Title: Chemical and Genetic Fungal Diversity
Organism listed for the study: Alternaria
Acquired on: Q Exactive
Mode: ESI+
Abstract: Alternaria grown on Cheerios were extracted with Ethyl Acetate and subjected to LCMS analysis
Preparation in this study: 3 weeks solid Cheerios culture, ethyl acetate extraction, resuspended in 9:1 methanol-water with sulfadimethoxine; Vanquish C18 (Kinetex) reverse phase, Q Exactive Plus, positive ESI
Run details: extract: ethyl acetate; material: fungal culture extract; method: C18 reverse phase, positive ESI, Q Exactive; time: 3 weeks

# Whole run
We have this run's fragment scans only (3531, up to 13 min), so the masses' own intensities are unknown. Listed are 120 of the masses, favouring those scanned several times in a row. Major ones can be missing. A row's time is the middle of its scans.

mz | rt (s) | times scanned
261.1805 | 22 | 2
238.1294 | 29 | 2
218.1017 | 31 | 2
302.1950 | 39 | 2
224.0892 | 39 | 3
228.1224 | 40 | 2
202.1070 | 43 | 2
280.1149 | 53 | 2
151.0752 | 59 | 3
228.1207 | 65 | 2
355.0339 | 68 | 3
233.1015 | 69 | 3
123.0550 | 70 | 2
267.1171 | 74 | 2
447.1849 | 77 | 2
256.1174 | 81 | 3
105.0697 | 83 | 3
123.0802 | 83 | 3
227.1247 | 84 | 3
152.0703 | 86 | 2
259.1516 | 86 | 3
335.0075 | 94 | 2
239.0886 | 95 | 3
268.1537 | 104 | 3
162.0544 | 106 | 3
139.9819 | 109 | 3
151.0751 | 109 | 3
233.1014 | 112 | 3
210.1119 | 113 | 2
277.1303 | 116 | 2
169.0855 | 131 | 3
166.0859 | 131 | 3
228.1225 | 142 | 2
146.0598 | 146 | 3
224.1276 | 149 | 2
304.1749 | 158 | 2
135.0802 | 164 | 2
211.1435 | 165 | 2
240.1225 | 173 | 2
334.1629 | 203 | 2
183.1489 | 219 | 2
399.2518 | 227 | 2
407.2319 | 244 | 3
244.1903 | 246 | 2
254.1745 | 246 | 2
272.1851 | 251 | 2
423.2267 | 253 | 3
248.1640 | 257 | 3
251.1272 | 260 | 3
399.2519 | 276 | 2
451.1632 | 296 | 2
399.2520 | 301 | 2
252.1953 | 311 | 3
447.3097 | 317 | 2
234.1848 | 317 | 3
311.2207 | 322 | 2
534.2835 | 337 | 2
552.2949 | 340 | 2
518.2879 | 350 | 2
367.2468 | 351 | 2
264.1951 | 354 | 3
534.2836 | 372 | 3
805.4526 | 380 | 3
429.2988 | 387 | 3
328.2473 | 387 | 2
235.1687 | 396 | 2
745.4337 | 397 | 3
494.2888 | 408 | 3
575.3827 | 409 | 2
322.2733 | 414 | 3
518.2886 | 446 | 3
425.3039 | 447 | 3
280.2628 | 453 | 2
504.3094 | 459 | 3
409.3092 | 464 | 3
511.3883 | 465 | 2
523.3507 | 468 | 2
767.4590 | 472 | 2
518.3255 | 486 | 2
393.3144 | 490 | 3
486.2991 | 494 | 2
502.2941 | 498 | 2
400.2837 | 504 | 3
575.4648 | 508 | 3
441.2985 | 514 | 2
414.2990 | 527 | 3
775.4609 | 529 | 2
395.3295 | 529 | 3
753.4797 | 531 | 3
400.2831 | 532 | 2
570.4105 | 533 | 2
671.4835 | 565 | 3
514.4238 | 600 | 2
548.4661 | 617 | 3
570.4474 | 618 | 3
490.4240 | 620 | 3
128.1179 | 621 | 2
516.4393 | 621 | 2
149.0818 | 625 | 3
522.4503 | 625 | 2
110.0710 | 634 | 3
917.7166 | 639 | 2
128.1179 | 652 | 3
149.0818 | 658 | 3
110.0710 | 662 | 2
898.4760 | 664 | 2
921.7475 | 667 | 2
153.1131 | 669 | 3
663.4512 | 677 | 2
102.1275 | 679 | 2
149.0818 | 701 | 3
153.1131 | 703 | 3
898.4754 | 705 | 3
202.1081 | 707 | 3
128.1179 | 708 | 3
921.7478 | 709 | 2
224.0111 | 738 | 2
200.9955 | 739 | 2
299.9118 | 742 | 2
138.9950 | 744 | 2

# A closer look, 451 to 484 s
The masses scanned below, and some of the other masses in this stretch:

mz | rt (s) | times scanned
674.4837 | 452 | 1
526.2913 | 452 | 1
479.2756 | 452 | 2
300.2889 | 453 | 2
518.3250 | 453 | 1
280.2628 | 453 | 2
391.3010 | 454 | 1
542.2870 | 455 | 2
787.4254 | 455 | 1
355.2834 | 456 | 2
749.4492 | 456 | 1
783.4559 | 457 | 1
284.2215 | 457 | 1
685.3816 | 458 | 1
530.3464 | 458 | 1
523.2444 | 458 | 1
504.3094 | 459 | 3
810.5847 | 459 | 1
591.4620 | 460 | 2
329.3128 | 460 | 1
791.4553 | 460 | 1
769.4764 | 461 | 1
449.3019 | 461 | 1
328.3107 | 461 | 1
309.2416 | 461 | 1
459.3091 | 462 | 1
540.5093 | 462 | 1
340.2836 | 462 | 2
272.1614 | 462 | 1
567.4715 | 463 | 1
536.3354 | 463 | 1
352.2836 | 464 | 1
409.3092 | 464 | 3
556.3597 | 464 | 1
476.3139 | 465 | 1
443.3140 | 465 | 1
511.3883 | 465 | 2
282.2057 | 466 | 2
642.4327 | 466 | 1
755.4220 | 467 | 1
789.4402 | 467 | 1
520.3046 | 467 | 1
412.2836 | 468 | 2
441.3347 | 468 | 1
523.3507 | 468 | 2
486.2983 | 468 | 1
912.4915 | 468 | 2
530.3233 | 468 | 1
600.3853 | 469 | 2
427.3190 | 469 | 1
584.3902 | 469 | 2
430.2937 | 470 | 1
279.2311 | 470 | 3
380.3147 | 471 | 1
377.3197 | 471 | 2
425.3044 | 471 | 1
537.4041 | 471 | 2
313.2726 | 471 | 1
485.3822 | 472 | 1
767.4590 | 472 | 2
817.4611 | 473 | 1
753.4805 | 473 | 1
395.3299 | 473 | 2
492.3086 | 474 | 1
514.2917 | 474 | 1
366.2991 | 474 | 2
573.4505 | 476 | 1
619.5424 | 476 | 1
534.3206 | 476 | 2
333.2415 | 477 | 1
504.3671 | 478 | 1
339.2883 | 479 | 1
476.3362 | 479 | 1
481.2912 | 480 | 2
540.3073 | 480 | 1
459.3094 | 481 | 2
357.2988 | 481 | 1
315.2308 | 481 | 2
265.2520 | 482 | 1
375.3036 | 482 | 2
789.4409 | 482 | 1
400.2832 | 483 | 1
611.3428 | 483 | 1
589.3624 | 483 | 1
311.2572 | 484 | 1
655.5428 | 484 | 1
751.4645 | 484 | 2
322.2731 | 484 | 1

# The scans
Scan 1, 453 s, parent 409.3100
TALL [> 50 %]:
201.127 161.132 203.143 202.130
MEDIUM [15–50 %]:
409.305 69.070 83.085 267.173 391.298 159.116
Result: Tentative composition C28H41O2+. This scan alone may not settle the call. Estimated probability 0.81.
Peak formulas, by exact mass: m/z 69.070 C5H9+ | m/z 83.085 C6H11+ | m/z 159.116 C12H15+ | m/z 161.132 C12H17+ | m/z 201.127 C14H17O+ | m/z 203.143 C14H19O+ | m/z 267.173 C19H23O+ | m/z 391.298 C28H39O+ loss of H2O | m/z 409.305 C28H41O2+ precursor

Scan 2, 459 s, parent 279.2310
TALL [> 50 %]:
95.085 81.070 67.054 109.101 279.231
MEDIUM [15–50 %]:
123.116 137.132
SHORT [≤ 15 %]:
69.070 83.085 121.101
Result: Composition C18H31O2+; not identified further. Estimated probability 1.00. Likely class: Fatty Acyls.
Peak formulas, by exact mass: m/z 67.054 C5H7+ | m/z 69.070 C5H9+ | m/z 81.070 C6H9+ | m/z 83.085 C6H11+ | m/z 95.085 C7H11+ | m/z 109.101 C8H13+ | m/z 121.101 C9H13+ | m/z 123.116 C9H15+ | m/z 137.132 C10H17+ | m/z 279.231 C18H31O2+ precursor

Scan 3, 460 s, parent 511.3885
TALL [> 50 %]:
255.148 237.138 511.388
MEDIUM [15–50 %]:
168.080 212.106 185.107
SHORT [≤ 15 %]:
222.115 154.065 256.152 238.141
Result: Level 4: C32H50N2O3 | [M+H]+.
Peak formulas, by exact mass: m/z 154.065 C11H8N+ | m/z 168.080 C12H10N+ | m/z 185.107 C12H13N2+ | m/z 212.106 C14H14NO+ | m/z 222.115 C15H14N2+• | m/z 237.138 C16H17N2+ | m/z 255.148 C16H19N2O+ | m/z 511.388 C32H51N2O3+ precursor

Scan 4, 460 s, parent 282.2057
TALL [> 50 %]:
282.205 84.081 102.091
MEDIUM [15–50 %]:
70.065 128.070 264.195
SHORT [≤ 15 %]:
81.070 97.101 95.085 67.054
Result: Ion C16H28NO3+, likely [M+H]+ of C16H27NO3; structure open. Estimated probability 0.95. Likely class: Pyrrolidines.
Chance of each structure for C16H27NO3 [M+H]+: CC=CCCCCC(=O)C(C)C(=O)N1CCCC1CO 25% | none of these 75%
Peak formulas, by exact mass: m/z 67.054 C5H7+ | m/z 70.065 C4H8N+ | m/z 81.070 C6H9+ | m/z 84.081 C5H10N+ | m/z 95.085 C7H11+ | m/z 97.101 C7H13+ | m/z 102.091 C5H12NO+ | m/z 128.070 C6H10NO2+ | m/z 264.195 C16H26NO2+ loss of H2O | m/z 282.205 C16H28NO3+ precursor

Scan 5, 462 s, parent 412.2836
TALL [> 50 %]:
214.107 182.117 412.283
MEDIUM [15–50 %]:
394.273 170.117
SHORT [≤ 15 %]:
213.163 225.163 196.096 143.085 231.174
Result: Composition C26H38NO3+; not identified further. Estimated probability 0.99. Likely class: Prenol lipids.
Peak formulas, by exact mass: m/z 143.085 C11H11+ | m/z 170.117 C9H16NO2+ | m/z 182.117 C10H16NO2+ | m/z 196.096 C10H14NO3+ | m/z 213.163 C16H21+ | m/z 225.163 C17H21+ | m/z 231.174 C16H23O+ | m/z 394.273 C26H36NO2+ loss of H2O | m/z 412.283 C26H38NO3+ precursor

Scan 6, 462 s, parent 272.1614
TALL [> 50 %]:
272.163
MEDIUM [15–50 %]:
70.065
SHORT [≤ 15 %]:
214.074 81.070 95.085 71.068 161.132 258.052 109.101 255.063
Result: Ion C15H23NNaO2+, likely [M+Na]+ of C15H23NO2; structure open. Estimated probability 0.74.
Peak formulas, by exact mass: m/z 70.065 C4H8N+ | m/z 81.070 C6H9+ | m/z 95.085 C7H11+ | m/z 109.101 C8H13+ | m/z 161.132 C12H17+ | m/z 272.163 C15H23NNaO2+ precursor

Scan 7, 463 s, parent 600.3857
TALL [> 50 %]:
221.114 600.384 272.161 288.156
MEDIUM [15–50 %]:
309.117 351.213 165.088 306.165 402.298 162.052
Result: Tentative formulas, best first: C33H55NNaO7+, score 0.40.

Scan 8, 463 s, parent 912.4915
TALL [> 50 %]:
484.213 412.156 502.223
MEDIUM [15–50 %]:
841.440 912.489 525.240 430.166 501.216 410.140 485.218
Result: Not annotated.

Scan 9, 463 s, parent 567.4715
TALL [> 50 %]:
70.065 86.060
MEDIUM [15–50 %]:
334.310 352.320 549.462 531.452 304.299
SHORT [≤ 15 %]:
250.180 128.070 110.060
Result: Composition C33H63N2O5+; not identified further. Estimated probability 0.94.
Peak formulas, by exact mass: m/z 70.065 C4H8N+ | m/z 86.060 C4H8NO+ | m/z 110.060 C6H8NO+ | m/z 128.070 C6H10NO2+ | m/z 250.180 C15H24NO2+ | m/z 304.299 C21H38N+ | m/z 334.310 C22H40NO+ | m/z 352.320 C22H42NO2+ | m/z 531.452 C33H59N2O3+ loss of 2 H2O | m/z 549.462 C33H61N2O4+ loss of H2O

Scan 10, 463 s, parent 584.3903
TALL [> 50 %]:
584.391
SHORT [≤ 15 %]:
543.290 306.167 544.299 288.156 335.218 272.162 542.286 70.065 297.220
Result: Low-mass fragments fit 70.065 C4H8N+. Commonly read as 70.065 (proline immonium), though other structures fit.

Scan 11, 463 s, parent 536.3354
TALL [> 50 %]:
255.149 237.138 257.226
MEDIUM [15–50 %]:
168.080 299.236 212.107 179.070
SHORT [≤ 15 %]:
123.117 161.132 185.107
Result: Low-mass fragments fit 161.132 C12H17+, 123.117 C9H15+.

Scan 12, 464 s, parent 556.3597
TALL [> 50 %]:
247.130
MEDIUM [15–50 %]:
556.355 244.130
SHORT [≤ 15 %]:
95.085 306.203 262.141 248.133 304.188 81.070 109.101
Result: Low-mass fragments fit 95.085 C7H11+, 81.070 C6H9+. Tentative formulas, best first: C31H51NNaO6+, score 0.20.

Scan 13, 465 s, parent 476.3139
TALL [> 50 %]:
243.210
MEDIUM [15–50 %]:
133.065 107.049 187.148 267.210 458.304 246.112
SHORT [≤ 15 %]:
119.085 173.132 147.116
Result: Neutral losses: H2O to 458.304. Tentative formulas, best first: C31H42NO3+, score 0.90; C23H46N3O5S+, score 0.09. If right, neutral C31H41NO3, [M+H]+. If C31H42NO3+: assigned product ions: 458.304 C31H40NO2+, 267.210 C20H27+, 246.112 C14H16NO3+, 243.210 C18H27+, 187.148 C14H19+, 173.132 C13H17+, 147.116 C11H15+, 133.065 C9H9O+, 119.085 C9H11+, 107.049 C7H7O+.

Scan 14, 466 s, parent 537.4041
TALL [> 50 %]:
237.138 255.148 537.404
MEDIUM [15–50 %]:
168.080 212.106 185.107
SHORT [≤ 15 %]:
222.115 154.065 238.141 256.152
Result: C34H53N2O3+ fits the precursor's mass; [M+H]+ of C34H52N2O3. Structure not assigned.
Peak formulas, by exact mass: m/z 154.065 C11H8N+ | m/z 168.080 C12H10N+ | m/z 185.107 C12H13N2+ | m/z 212.106 C14H14NO+ | m/z 222.115 C15H14N2+• | m/z 237.138 C16H17N2+ | m/z 255.148 C16H19N2O+ | m/z 537.404 C34H53N2O3+ precursor

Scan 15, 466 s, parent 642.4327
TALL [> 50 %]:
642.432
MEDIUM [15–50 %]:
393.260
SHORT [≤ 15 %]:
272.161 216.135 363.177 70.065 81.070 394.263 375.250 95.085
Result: Low-mass fragments fit 95.085 C7H11+, 81.070 C6H9+, 70.065 C4H8N+. Tentative formulas, best first: C36H61NNaO7+, score 0.08.

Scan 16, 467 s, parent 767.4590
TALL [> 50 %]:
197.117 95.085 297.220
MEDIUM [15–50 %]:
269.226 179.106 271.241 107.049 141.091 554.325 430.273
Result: Low-mass fragments fit 141.091 C8H13O2+, 107.049 C7H7O+, 95.085 C7H11+.

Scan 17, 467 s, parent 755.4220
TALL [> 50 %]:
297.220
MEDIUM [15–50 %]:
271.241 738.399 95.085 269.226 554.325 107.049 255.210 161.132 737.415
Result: Low-mass fragments fit 161.132 C12H17+, 107.049 C7H7O+, 95.085 C7H11+. Tentative formulas, best first: C45H59N2O8+, score 0.16.

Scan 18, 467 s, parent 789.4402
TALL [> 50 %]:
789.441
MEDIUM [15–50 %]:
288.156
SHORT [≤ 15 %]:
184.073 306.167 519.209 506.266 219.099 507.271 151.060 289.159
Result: Low-mass fragments fit 151.060 C5H11O5+.

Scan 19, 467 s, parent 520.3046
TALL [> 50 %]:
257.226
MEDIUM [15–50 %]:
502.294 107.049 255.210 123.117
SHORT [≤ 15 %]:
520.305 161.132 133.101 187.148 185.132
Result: Composition C32H42NO5+; not identified further. Estimated probability 0.98.
Peak formulas, by exact mass: m/z 107.049 C7H7O+ | m/z 123.117 C9H15+ | m/z 133.101 C10H13+ | m/z 161.132 C12H17+ | m/z 185.132 C14H17+ | m/z 187.148 C14H19+ | m/z 255.210 C19H27+ | m/z 257.226 C19H29+ | m/z 502.294 C32H40NO4+ loss of H2O | m/z 520.305 C32H42NO5+ precursor

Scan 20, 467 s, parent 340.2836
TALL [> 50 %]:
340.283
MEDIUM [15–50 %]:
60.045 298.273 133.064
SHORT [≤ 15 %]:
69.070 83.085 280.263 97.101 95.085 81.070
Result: Composition C20H38NO3+; not identified further. Estimated probability 1.00.
Peak formulas, by exact mass: m/z 60.045 C2H6NO+ | m/z 69.070 C5H9+ | m/z 81.070 C6H9+ | m/z 83.085 C6H11+ | m/z 95.085 C7H11+ | m/z 97.101 C7H13+ | m/z 133.064 C9H9O+ | m/z 280.263 C18H34NO+ loss of C2H4O2 | m/z 298.273 C18H36NO2+ loss of C2H2O | m/z 340.283 C20H38NO3+ precursor

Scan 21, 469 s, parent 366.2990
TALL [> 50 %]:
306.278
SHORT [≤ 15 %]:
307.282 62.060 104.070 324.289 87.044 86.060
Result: Ion C22H40NO3+, likely [M+H]+ of C22H39NO3; structure open. Estimated probability 0.84. Likely class: Fatty Acyls.
Chance of each structure for C22H39NO3 [M+H]+: CCCCCC=CCC=CCCCCCCCC(=O)NCCOC(C)=O (in silico) 22% | none of these 78%
Peak formulas, by exact mass: m/z 62.060 C2H8NO+ | m/z 86.060 C4H8NO+ | m/z 87.044 C4H7O2+ | m/z 104.070 C4H10NO2+ | m/z 306.278 C20H36NO+ loss of C2H4O2 | m/z 324.289 C20H38NO2+ loss of C2H2O

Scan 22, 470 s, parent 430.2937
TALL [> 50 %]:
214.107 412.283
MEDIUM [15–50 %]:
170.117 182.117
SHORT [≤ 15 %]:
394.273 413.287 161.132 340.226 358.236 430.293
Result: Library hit: CCC(C)c1c(O)c(C(=O)C2C3C(C)CC(C)CC3C=CC2C2(C)OC2C)c(O)n1C; C26H39NO4; [M+H]+.
Peak formulas, by exact mass: m/z 161.132 C12H17+ | m/z 170.117 C9H16NO2+ (piece *c1c(O)c(C(C)CC)n(C)c1O) | m/z 182.117 C10H16NO2+ | m/z 214.107 C10H16NO4+ | m/z 340.226 C22H30NO2+ loss of C4H10O2 | m/z 358.236 C22H32NO3+ (piece *C1C=CC2CC(C)CC(C)C2C1C(=O)c1c(O)c(C(C)CC)n(C)c1O) | m/z 394.273 C26H36NO2+ loss of 2 H2O | m/z 412.283 C26H38NO3+ loss of H2O | m/z 430.293 C26H40NO4+ precursor

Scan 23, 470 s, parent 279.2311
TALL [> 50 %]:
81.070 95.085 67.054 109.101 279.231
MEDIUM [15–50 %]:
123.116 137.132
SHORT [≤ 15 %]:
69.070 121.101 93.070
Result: Composition C18H31O2+; not identified further. Estimated probability 1.00. Likely class: Fatty Acyls.
Peak formulas, by exact mass: m/z 67.054 C5H7+ | m/z 69.070 C5H9+ | m/z 81.070 C6H9+ | m/z 93.070 C7H9+ | m/z 95.085 C7H11+ | m/z 109.101 C8H13+ | m/z 121.101 C9H13+ | m/z 123.116 C9H15+ | m/z 137.132 C10H17+ | m/z 279.231 C18H31O2+ precursor

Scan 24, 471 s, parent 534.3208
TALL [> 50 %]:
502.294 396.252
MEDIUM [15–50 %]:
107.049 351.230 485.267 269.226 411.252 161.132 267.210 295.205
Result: Neutral losses: CH4O to 502.294. Low-mass fragments fit 161.132 C12H17+, 107.049 C7H7O+. Tentative formulas, best first: C33H44NO5+, score 0.47.

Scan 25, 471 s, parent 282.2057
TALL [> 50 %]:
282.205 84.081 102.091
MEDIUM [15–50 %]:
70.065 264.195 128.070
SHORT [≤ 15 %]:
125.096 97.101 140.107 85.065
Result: Ion C16H28NO3+, likely [M+H]+ of C16H27NO3; structure open. Estimated probability 0.96. Likely class: Pyrrolidines.
Chance of each structure for C16H27NO3 [M+H]+: CC=CCCCCC(=O)C(C)C(=O)N1CCCC1CO 25% | none of these 75%
Peak formulas, by exact mass: m/z 70.065 C4H8N+ | m/z 84.081 C5H10N+ | m/z 85.065 C5H9O+ | m/z 97.101 C7H13+ | m/z 102.091 C5H12NO+ | m/z 125.096 C8H13O+ | m/z 128.070 C6H10NO2+ | m/z 140.107 C8H14NO+ | m/z 264.195 C16H26NO2+ loss of H2O | m/z 282.205 C16H28NO3+ precursor

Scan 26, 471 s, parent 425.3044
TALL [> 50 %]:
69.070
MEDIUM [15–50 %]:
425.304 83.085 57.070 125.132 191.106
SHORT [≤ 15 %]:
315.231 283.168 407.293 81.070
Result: Composition C28H41O3+; not identified further. Estimated probability 1.00.
Peak formulas, by exact mass: m/z 57.070 C4H9+ | m/z 69.070 C5H9+ | m/z 81.070 C6H9+ | m/z 83.085 C6H11+ | m/z 125.132 C9H17+ | m/z 191.106 C12H15O2+ | m/z 283.168 C19H23O2+ | m/z 315.231 C21H31O2+ | m/z 407.293 C28H39O2+ loss of H2O | m/z 425.304 C28H41O3+ precursor

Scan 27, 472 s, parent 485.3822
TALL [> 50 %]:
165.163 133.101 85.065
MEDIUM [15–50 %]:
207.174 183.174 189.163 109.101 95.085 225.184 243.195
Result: Composition C28H53O6+; not identified further. Estimated probability 0.96.
Peak formulas, by exact mass: m/z 85.065 C5H9O+ | m/z 95.085 C7H11+ | m/z 109.101 C8H13+ | m/z 133.101 C10H13+ | m/z 165.163 C12H21+ | m/z 183.174 C12H23O+ | m/z 189.163 C14H21+ | m/z 207.174 C14H23O+ | m/z 225.184 C14H25O2+ | m/z 243.195 C14H27O3+

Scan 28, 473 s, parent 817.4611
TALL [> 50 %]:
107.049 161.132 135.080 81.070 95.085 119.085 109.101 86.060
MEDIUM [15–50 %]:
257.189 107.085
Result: Low-mass fragments fit 161.132 C12H17+, 135.080 C9H11O+, 119.085 C9H11+, 109.101 C8H13+, 107.085 C8H11+, 107.049 C7H7O+, 95.085 C7H11+, 86.060 C4H8NO+, 81.070 C6H9+.

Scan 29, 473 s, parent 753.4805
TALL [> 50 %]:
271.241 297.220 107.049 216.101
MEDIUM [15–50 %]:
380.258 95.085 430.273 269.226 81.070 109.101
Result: Low-mass fragments fit 109.101 C8H13+, 107.049 C7H7O+, 95.085 C7H11+, 81.070 C6H9+. Tentative formulas, best first: C47H65N2O6+, score 0.18.

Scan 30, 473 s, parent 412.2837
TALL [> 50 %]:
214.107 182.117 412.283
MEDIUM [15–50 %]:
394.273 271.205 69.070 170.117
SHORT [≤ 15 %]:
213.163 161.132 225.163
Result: Composition C26H38NO3+; not identified further. Estimated probability 0.99. Likely class: Prenol lipids.
Peak formulas, by exact mass: m/z 69.070 C5H9+ | m/z 161.132 C12H17+ | m/z 170.117 C9H16NO2+ | m/z 182.117 C10H16NO2+ | m/z 213.163 C16H21+ | m/z 225.163 C17H21+ | m/z 271.205 C19H27O+ | m/z 394.273 C26H36NO2+ loss of H2O | m/z 412.283 C26H38NO3+ precursor

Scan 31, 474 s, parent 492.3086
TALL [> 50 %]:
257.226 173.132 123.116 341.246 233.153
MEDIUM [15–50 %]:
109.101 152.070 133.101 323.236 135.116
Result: Tentative formulas, best first: C31H42NO4+, score 0.52. If right, neutral C31H41NO4, [M+H]+. If C31H42NO4+: assigned ions: 341.246 C23H33O2+, 323.236 C23H31O+, 257.226 C19H29+, 233.153 C15H21O2+, 173.132 C13H17+, 152.070 C8H10NO2+, 135.116 C10H15+, 133.101 C10H13+, 123.116 C9H15+, 109.101 C8H13+.

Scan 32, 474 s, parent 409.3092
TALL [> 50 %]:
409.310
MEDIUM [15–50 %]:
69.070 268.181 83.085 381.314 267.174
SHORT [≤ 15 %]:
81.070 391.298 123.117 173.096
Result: Tentative composition C28H41O2+. Estimated probability 0.81. Likely class: Steroids and steroid derivatives.
Peak formulas, by exact mass: m/z 69.070 C5H9+ | m/z 81.070 C6H9+ | m/z 83.085 C6H11+ | m/z 123.117 C9H15+ | m/z 173.096 C12H13O+ | m/z 267.174 C19H23O+ | m/z 268.181 C19H24O+• | m/z 381.314 C27H41O+ loss of CO | m/z 391.298 C28H39O+ loss of H2O | m/z 409.310 C28H41O2+ precursor

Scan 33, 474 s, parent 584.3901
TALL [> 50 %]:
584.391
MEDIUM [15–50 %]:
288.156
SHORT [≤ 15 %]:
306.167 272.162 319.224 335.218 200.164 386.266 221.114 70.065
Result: Low-mass fragments fit 70.065 C4H8N+. Tentative formulas, best first: C33H53F3NO4+, score 0.12.

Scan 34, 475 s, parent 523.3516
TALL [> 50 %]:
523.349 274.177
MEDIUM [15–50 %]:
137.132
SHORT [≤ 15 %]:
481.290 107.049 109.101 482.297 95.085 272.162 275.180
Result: Low-mass fragments fit 137.132 C10H17+, 109.101 C8H13+, 107.049 C7H7O+, 95.085 C7H11+.

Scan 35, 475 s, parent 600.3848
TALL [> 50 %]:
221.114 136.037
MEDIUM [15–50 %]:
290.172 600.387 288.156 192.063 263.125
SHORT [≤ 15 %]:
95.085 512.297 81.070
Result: Low-mass fragments fit 95.085 C7H11+, 81.070 C6H9+. Tentative formulas, best first: C33H55NNaO7+, score 0.17.

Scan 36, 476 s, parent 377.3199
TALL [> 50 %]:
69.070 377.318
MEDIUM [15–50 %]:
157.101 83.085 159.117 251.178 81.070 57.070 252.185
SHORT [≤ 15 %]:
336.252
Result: Composition C28H41+; not identified further. Estimated probability 0.99.
Peak formulas, by exact mass: m/z 57.070 C4H9+ | m/z 69.070 C5H9+ | m/z 81.070 C6H9+ | m/z 83.085 C6H11+ | m/z 157.101 C12H13+ | m/z 159.117 C12H15+ | m/z 251.178 C19H23+ | m/z 377.318 C28H41+ precursor

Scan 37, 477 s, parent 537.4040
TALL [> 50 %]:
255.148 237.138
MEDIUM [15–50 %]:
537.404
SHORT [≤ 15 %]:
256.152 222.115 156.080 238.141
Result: Tentative formulas, best first: C34H53N2O3+, score 0.52. If right, neutral C34H52N2O3, [M+H]+. If C34H53N2O3+: fragment formulas: 255.148 C16H19N2O+, 237.138 C16H17N2+, 156.080 C11H10N+.

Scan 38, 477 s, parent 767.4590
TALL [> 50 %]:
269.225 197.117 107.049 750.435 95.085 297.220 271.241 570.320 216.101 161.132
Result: Low-mass fragments fit 161.132 C12H17+, 107.049 C7H7O+, 95.085 C7H11+.

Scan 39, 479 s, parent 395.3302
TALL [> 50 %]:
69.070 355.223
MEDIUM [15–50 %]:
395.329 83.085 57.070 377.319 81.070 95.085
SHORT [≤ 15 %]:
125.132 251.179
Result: Composition C28H43O+; not identified further. Estimated probability 0.99. Likely class: Steroids and steroid derivatives.
Chance of each structure: CC(C)C(C)C=CC(C)C1CC=C2C3=C(CCC21C)C1(C)CCC(O)CC1=CC3 as [M+H]+ 28% | Cerevisterol, CC(C)C(C)C=CC(C)C1CCC2C3=CC(O)C4(O)CC(O)CCC4(C)C3CCC21C as [M+H-2H2O]+ 3% | none of these 69%
Peak formulas, by exact mass: m/z 57.070 C4H9+ | m/z 69.070 C5H9+ | m/z 81.070 C6H9+ | m/z 83.085 C6H11+ | m/z 95.085 C7H11+ | m/z 125.132 C9H17+ | m/z 251.179 C19H23+ | m/z 377.319 C28H41+ loss of H2O | m/z 395.329 C28H43O+ precursor

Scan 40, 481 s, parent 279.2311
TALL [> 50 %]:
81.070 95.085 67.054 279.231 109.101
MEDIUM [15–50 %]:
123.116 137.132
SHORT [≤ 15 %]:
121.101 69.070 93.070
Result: Composition C18H31O2+; not identified further. Estimated probability 1.00. Likely class: Fatty Acyls.
Peak formulas, by exact mass: m/z 67.054 C5H7+ | m/z 69.070 C5H9+ | m/z 81.070 C6H9+ | m/z 93.070 C7H9+ | m/z 95.085 C7H11+ | m/z 109.101 C8H13+ | m/z 121.101 C9H13+ | m/z 123.116 C9H15+ | m/z 137.132 C10H17+ | m/z 279.231 C18H31O2+ precursor

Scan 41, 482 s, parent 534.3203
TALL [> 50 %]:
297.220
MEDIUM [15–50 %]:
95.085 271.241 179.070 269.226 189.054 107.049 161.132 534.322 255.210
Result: The ion is best explained as C33H44NO5+.
Peak formulas, by exact mass: m/z 95.085 C7H11+ | m/z 107.049 C7H7O+ | m/z 161.132 C12H17+ | m/z 179.070 C10H11O3+ | m/z 189.054 C11H9O3+ | m/z 255.210 C19H27+ | m/z 269.226 C20H29+ | m/z 271.241 C20H31+ | m/z 297.220 C21H29O+ | m/z 534.322 C33H44NO5+ precursor

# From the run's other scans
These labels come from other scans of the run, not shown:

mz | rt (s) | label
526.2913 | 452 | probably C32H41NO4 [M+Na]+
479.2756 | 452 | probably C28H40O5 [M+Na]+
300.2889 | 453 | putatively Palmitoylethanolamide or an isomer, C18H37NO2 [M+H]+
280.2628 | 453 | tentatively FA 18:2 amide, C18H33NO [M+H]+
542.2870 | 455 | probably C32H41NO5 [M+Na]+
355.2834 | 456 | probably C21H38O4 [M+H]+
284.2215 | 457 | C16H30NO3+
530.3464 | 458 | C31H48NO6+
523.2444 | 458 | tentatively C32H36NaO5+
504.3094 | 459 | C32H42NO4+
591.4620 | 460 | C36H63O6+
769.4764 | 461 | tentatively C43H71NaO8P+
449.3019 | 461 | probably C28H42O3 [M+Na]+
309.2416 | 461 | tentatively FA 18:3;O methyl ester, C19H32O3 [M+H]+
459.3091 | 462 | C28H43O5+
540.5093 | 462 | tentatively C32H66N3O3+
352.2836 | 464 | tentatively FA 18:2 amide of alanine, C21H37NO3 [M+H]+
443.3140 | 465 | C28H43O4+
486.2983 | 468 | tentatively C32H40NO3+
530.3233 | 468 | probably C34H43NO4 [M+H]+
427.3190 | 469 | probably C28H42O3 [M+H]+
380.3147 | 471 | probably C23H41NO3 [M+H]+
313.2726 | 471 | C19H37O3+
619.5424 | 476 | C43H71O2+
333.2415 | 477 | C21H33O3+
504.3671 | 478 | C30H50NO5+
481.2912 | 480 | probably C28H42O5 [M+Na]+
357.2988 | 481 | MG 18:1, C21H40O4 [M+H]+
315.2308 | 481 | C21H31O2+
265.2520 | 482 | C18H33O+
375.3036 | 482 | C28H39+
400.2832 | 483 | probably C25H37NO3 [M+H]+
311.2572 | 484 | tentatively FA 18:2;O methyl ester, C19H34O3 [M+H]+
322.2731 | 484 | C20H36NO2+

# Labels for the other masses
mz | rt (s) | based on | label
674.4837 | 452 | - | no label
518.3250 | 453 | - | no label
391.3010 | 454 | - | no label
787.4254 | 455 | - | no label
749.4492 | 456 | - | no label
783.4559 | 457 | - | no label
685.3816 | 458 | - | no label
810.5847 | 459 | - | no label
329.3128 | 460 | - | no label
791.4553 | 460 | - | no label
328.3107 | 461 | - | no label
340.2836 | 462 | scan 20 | C20H38NO3+
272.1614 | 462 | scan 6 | probably C15H23NO2 [M+Na]+
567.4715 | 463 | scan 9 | C33H63N2O5+
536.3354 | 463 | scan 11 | no label
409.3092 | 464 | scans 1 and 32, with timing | probably [M+H-H2O]+ of the molecule that gives 427.3190 (C28H42O3)
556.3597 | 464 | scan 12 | no label
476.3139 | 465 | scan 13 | no label
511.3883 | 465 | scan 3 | probably C32H50N2O3 [M+H]+
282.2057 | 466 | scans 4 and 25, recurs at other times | probably C16H27NO3 [M+H]+ (perhaps background, or a peak's tail)
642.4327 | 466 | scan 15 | no label
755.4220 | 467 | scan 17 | no label
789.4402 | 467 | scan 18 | no label
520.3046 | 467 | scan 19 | C32H42NO5+
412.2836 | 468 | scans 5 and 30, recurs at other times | C26H38NO3+ (perhaps background, or a peak's tail)
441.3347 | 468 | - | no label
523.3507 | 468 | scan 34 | no label
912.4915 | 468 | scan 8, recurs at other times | no label (perhaps background, or a peak's tail)
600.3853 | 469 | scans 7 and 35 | no label
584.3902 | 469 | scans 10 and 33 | no label
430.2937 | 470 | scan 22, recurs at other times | putatively CCC(C)c1c(O)c(C(=O)C2C3C(C)CC(C)CC3C=CC2C2(C)OC2C)c(O)n1C, C26H39NO4 [M+H]+ (perhaps background, or a peak's tail)
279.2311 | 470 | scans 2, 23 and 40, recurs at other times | C18H31O2+ (perhaps background, or a peak's tail)
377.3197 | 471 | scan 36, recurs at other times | C28H41+ (perhaps background, or a peak's tail)
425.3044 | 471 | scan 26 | C28H41O3+
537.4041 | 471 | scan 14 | probably C34H52N2O3 [M+H]+
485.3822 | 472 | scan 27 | C28H53O6+
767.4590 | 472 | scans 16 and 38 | no label
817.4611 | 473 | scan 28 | no label
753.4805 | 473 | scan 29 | no label
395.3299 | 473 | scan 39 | C28H43O+
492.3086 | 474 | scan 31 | no label
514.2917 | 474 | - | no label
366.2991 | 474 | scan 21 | probably C22H39NO3 [M+H]+
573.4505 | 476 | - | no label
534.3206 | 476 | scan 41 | C33H44NO5+
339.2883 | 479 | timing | probably [M+H-H2O]+ of the molecule that gives 357.2988 (MG 18:1)
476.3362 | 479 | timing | probably [M+NH4]+ of the molecule that gives 481.2912 (C28H42O5)
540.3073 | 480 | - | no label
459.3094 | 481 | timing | probably [M+H]+ of the molecule that gives 481.2912 (C28H42O5)
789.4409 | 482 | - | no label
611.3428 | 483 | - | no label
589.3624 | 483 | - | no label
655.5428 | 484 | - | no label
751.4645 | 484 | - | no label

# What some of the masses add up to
- At 469 s, 2 masses probably come from one molecule, C28H42O3: 427.3190 [M+H]+ and 409.3092 [M+H-H2O]+.
- At 480 s, 3 masses probably come from one molecule, C28H42O5: 481.2912 [M+Na]+, 459.3094 [M+H]+ and 476.3362 [M+NH4]+.
- At 481 s, 2 masses probably come from one molecule, MG 18:1 (C21H40O4): 357.2988 [M+H]+ and 339.2883 [M+H-H2O]+.